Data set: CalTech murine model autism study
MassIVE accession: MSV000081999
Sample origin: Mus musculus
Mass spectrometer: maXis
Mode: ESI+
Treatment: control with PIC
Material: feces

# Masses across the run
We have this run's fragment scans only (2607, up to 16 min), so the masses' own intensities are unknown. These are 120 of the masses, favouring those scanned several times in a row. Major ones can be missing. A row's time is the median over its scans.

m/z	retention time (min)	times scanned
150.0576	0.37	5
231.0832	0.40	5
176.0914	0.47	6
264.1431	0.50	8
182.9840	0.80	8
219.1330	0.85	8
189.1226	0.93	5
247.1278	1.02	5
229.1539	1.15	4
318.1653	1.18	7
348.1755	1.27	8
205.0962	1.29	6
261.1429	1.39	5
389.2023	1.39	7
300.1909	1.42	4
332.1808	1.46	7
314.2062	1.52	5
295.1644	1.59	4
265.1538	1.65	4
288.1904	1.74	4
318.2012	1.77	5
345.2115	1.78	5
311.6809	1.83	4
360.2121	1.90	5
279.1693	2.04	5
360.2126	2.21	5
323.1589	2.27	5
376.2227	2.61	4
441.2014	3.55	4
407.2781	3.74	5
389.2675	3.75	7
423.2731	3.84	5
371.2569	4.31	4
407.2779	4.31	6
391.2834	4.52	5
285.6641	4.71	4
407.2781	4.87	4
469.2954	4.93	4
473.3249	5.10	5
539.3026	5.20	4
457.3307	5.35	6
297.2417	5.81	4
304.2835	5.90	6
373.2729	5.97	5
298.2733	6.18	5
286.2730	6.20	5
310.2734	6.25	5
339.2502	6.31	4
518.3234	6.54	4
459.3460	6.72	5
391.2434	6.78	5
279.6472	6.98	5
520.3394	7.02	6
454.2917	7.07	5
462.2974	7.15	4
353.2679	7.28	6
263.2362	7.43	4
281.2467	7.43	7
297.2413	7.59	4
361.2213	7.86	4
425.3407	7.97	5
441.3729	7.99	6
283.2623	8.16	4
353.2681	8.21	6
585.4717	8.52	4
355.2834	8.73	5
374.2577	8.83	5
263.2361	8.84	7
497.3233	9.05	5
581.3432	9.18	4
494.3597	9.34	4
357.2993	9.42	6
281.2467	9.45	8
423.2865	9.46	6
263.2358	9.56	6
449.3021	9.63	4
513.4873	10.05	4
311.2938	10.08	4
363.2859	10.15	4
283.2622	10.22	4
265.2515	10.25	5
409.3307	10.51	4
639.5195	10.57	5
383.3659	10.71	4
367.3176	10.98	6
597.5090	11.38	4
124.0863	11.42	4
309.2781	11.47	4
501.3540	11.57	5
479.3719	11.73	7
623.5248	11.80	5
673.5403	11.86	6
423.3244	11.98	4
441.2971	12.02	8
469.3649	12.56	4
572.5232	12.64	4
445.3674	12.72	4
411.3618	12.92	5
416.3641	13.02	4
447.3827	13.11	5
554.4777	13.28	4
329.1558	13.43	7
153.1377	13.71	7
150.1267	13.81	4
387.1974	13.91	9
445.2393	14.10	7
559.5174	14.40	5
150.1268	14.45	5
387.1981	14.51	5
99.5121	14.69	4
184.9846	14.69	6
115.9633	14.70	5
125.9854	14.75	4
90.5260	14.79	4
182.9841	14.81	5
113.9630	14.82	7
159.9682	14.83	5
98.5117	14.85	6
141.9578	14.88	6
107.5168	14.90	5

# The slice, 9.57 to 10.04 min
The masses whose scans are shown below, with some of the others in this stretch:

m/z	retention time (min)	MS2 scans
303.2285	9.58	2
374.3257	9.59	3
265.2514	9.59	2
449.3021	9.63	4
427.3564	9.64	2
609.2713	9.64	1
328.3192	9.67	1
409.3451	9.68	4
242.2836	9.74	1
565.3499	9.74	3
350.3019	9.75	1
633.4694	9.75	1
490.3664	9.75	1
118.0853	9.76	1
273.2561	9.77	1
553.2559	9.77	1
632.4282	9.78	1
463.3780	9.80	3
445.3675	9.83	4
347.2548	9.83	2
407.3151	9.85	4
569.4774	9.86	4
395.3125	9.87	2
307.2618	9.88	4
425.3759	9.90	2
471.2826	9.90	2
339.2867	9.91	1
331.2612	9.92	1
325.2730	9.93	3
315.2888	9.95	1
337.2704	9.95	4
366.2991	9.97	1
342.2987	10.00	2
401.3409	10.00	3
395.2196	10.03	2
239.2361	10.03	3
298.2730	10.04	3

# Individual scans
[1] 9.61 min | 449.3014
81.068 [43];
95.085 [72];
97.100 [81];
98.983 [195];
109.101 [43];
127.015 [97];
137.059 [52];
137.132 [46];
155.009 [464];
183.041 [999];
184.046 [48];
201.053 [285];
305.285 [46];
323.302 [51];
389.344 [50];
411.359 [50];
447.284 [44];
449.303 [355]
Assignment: Fragments: 183.041 C5H12O5P+, 155.009 C3H8O5P+. Best ion formula, uncertain: C23H46O6P+. Estimated probability 0.58.
Chance of each structure for C23H45O6P [M+H]+: CCCCCC=CCC=CCCCCCCCCOCC(O)COP(=O)(O)OCC (in silico), p=10% | CCCCCCCCC=CCCCCCCCC1OCC(COP(=O)(OC)OC)O1, p=5% | not listed, p=85%

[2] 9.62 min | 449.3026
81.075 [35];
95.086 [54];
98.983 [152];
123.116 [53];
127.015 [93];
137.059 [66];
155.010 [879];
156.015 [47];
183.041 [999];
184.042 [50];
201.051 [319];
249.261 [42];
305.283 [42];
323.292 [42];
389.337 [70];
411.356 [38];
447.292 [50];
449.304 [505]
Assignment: Fragments with one fitting formula: 123.116 C9H15+. Candidate ion formulas, none certain: C23H46O6P+, score 0.14.

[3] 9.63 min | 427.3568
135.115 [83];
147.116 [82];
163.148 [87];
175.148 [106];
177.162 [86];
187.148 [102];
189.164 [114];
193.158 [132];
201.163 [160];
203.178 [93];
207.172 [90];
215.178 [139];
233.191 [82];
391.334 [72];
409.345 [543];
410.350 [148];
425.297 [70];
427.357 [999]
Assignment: Losses from the precursor: H2O to 409.345, 2 H2O to 391.334. Assigned product ions: 409.345 C29H45O+, 215.178 C16H23+, 201.163 C15H21+. C29H47O2+; most likely C29H46O2 as [M+H]+. No structure assigned. Estimated probability 0.79.

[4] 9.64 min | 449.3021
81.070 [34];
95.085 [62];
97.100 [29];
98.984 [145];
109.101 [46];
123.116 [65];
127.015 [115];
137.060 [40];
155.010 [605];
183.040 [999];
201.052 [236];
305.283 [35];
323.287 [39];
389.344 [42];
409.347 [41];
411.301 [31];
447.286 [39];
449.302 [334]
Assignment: Assigned product ions: 201.052 C5H14O6P+, 183.040 C5H12O5P+, 155.010 C3H8O5P+, 98.984 H4O4P+. Best ion formula, uncertain: C23H46O6P+. Estimated probability 0.58.
Chance of each structure for C23H45O6P [M+H]+: CCCCCC=CCC=CCCCCCCCCOCC(O)COP(=O)(O)OCC (in silico), p=10% | CCCCCCCCC=CCCCCCCCC1OCC(COP(=O)(OC)OC)O1, p=5% | not listed, p=85%

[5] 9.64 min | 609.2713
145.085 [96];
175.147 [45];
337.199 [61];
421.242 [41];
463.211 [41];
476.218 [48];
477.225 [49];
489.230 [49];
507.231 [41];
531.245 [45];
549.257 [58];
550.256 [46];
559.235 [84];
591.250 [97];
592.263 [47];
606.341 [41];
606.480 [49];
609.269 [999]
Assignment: Losses from the precursor: C6H10O4 to 463.211. Best ion formula, uncertain: C35H37N4O6+. A better scan would help confirm this.

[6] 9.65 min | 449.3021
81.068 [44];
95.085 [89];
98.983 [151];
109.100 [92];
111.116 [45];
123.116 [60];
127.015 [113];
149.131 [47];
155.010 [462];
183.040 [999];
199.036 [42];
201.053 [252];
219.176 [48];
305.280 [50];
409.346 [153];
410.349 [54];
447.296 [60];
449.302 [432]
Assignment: Fragment formulas: 183.040 C5H12O5P+, 155.010 C3H8O5P+, 127.015 C2H8O4P+, 98.983 H4O4P+. Best ion formula, uncertain: C23H46O6P+. Estimated probability 0.58.
Chance of each structure for C23H45O6P [M+H]+: CCCCCC=CCC=CCCCCCCCCOCC(O)COP(=O)(O)OCC (in silico), p=10% | CCCCCCCCC=CCCCCCCCC1OCC(COP(=O)(OC)OC)O1, p=5% | not listed, p=85%

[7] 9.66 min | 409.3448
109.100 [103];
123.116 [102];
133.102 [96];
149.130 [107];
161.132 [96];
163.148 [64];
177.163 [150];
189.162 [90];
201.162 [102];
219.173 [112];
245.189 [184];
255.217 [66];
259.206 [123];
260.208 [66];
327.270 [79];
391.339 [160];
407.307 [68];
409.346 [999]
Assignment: Assigned ions: 245.189 C17H25O+, 177.163 C13H21+. Best ion formula, uncertain: C29H45O+.

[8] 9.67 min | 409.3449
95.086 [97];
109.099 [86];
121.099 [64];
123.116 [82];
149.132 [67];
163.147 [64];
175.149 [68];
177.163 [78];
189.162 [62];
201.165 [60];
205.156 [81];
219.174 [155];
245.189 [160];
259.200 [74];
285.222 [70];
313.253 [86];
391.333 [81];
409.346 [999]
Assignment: Losses from the precursor: H2O to 391.333. Best ion formula, uncertain: C29H45O+. A better scan would help confirm this.

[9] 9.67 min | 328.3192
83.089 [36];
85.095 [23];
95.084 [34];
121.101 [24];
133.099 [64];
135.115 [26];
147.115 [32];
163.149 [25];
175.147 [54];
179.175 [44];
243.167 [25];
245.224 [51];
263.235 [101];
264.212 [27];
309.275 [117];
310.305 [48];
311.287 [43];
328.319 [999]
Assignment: Fragment formulas: 175.147 C13H19+, 135.115 C10H15+, 121.101 C9H13+. Best ion formula, uncertain: C20H42NO2+.

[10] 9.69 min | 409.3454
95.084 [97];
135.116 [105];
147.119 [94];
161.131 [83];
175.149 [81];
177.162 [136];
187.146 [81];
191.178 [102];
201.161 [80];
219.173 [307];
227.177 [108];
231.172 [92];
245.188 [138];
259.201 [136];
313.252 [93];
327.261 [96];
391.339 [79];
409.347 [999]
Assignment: Fragments with one fitting formula: 135.116 C10H15+, 95.084 C7H11+.

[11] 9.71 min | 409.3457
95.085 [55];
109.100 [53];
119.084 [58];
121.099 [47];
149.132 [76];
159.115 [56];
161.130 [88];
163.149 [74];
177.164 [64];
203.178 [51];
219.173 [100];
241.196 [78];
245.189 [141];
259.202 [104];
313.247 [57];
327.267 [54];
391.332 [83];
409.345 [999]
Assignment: Fragment formulas: 391.332 C29H43+, 245.189 C17H25O+, 219.173 C15H23O+, 159.115 C12H15+, 149.132 C11H17+, 95.085 C7H11+. Composition C29H45O+; not identified further.

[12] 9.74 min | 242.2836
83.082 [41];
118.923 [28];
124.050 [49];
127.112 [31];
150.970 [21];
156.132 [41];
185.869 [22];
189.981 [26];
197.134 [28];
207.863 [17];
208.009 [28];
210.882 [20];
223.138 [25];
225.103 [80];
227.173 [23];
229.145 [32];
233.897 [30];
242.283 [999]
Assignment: Best ion formula, uncertain: C16H36N+.

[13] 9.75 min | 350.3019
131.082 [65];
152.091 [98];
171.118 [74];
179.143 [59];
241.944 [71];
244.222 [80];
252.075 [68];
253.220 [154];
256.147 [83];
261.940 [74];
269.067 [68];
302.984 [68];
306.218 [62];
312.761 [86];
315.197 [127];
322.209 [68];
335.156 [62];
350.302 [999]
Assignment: Composition C20H41NNaO2+; not identified further. This ion alone may not settle the call.

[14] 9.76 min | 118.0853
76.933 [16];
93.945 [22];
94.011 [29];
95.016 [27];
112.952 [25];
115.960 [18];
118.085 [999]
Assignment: Best ion formula, uncertain: C5H12NO2+. A better scan would help confirm this.

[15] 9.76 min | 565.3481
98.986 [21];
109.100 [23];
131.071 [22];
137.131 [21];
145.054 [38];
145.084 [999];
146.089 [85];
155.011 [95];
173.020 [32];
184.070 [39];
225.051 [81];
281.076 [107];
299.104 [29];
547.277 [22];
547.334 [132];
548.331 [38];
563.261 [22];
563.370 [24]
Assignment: Peaks explained: 547.334 C28H52O8P+, 145.084 C7H13O3+. C28H54O9P+; most likely C28H53O9P as [M+H]+. No structure assigned. Estimated probability 0.94. Likely class: Glycerophospholipids.

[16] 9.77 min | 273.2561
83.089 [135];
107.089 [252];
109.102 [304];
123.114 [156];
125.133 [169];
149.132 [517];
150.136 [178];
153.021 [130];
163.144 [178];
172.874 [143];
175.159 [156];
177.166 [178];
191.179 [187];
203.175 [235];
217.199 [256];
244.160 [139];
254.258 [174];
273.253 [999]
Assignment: Fragments with one fitting formula: 149.132 C11H17+, 125.133 C9H17+.

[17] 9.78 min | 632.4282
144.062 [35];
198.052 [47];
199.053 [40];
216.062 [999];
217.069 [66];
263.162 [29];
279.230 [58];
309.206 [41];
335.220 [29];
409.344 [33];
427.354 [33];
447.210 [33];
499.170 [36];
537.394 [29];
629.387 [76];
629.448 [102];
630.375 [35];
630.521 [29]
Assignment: Candidate ion formulas, none certain: C33H63NO8P+, score 0.13.

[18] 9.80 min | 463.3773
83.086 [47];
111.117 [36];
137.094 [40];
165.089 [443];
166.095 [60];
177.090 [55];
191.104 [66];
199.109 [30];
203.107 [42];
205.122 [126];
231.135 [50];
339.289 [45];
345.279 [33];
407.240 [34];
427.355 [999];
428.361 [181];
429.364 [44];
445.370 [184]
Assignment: Losses from the precursor: 2 H2O to 427.355. Best ion formula, uncertain: C29H51O4+. This ion alone may not settle the call. Estimated probability 0.90.

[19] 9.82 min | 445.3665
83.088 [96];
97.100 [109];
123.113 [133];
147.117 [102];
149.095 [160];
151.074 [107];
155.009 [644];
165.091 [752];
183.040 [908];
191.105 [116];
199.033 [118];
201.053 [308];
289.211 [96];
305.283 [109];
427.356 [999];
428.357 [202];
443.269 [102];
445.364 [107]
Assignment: Losses from the precursor: H2O to 427.356. Composition C29H49O3+; not identified further. A better scan would help confirm this.

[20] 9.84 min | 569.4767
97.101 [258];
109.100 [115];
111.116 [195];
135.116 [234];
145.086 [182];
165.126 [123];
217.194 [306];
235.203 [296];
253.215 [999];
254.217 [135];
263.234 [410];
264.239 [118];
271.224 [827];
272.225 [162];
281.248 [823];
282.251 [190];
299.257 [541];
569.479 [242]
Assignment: Peaks explained: 299.257 C18H35O3+, 271.224 C16H31O3+, 253.215 C16H29O2+, 217.194 C16H25+. Best ion formula, uncertain: C34H65O6+. Estimated probability 0.69.

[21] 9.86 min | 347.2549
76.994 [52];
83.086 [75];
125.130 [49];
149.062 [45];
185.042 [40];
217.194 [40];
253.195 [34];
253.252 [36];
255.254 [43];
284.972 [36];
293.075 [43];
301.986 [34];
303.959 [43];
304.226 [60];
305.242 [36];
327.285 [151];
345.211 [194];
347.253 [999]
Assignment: Best ion formula, uncertain: C20H36NaO3+. This ion alone may not settle the call.

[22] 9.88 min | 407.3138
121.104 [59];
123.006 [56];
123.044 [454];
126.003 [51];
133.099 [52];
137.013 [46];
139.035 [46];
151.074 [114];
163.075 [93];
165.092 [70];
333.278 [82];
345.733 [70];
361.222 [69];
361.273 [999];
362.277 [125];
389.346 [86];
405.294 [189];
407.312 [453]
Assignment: Losses from the precursor: C2H6O to 361.273. Fragment formulas: 361.273 C23H37O3+, 163.075 C10H11O2+, 151.074 C9H11O2+, 123.044 C7H7O2+. C25H43O4+; most likely C25H42O4 as [M+H]+. No structure assigned. Estimated probability 0.79.
Chance of each structure for C25H42O4 [M+H]+: ethyl 2-hydroxy-4-methoxy-6-pentadecylbenzoate, CCCCCCCCCCCCCCCc1cc(OC)cc(O)c1C(=O)OCC, p=21% | not listed, p=79%

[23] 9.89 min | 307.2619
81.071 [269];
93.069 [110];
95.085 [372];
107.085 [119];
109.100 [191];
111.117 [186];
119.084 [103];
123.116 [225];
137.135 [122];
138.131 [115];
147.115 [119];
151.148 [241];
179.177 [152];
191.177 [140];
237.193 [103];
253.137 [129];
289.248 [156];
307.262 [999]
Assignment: Assigned product ions: 151.148 C11H19+, 123.116 C9H15+, 109.100 C8H13+, 95.085 C7H11+. Composition C20H35O2+; not identified further.

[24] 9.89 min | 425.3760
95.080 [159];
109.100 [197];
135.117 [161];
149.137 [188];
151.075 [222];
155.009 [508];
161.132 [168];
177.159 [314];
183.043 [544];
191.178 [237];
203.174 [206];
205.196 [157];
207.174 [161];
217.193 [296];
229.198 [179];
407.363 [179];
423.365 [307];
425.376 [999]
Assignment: Losses from the precursor: H2O to 407.363. Peaks explained: 407.363 C30H47+, 191.178 C14H23+, 161.132 C12H17+, 109.100 C8H13+. Composition C30H49O+; not identified further. Much of the strong signal is not assigned to this ion.

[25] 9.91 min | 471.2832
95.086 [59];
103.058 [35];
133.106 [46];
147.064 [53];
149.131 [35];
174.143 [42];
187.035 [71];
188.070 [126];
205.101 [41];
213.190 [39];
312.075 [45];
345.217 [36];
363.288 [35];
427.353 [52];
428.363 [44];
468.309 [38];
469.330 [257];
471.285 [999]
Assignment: Fragments with one fitting formula: 149.131 C11H17+.

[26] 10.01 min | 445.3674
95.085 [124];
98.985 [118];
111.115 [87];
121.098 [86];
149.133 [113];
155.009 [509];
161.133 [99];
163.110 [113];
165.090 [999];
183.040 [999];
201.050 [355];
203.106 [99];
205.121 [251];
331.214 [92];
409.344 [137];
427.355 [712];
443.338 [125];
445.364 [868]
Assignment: Losses from the precursor: H2O to 427.355. Best ion formula, uncertain: C29H49O3+. A better scan would help confirm this. Estimated probability 0.82.

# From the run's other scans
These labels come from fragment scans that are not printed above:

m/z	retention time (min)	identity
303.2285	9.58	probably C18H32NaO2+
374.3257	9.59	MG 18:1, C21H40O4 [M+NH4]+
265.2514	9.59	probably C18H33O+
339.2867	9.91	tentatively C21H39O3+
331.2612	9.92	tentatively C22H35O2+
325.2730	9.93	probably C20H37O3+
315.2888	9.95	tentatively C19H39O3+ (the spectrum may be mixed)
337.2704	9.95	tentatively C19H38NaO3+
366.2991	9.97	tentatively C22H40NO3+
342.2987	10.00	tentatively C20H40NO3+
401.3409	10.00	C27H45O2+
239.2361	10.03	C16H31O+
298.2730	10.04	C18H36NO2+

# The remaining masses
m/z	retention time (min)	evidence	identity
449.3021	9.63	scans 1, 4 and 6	tentatively C23H46O6P+
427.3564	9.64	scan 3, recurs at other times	probably C29H46O2 [M+H]+ (perhaps background, or a peak's tail)
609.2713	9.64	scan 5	tentatively C35H37N4O6+
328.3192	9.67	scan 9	tentatively C20H42NO2+
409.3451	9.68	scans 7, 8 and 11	tentatively C29H45O+
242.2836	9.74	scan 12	tentatively C16H36N+
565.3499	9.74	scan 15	probably C28H53O9P [M+H]+
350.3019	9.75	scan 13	probably C20H41NNaO2+
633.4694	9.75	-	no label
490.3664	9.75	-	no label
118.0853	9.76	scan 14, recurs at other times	tentatively C5H12NO2+ (perhaps background, or a peak's tail)
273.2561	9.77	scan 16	no label
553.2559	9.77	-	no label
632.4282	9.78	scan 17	no label
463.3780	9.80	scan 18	tentatively C29H51O4+
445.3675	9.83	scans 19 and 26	probably C29H49O3+
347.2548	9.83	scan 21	tentatively C20H36NaO3+
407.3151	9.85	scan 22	probably C25H42O4 [M+H]+
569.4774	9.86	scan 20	tentatively C34H65O6+
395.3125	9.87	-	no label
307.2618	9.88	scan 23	probably C20H35O2+
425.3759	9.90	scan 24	probably C30H49O+ (the spectrum may be mixed)
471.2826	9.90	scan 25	no label
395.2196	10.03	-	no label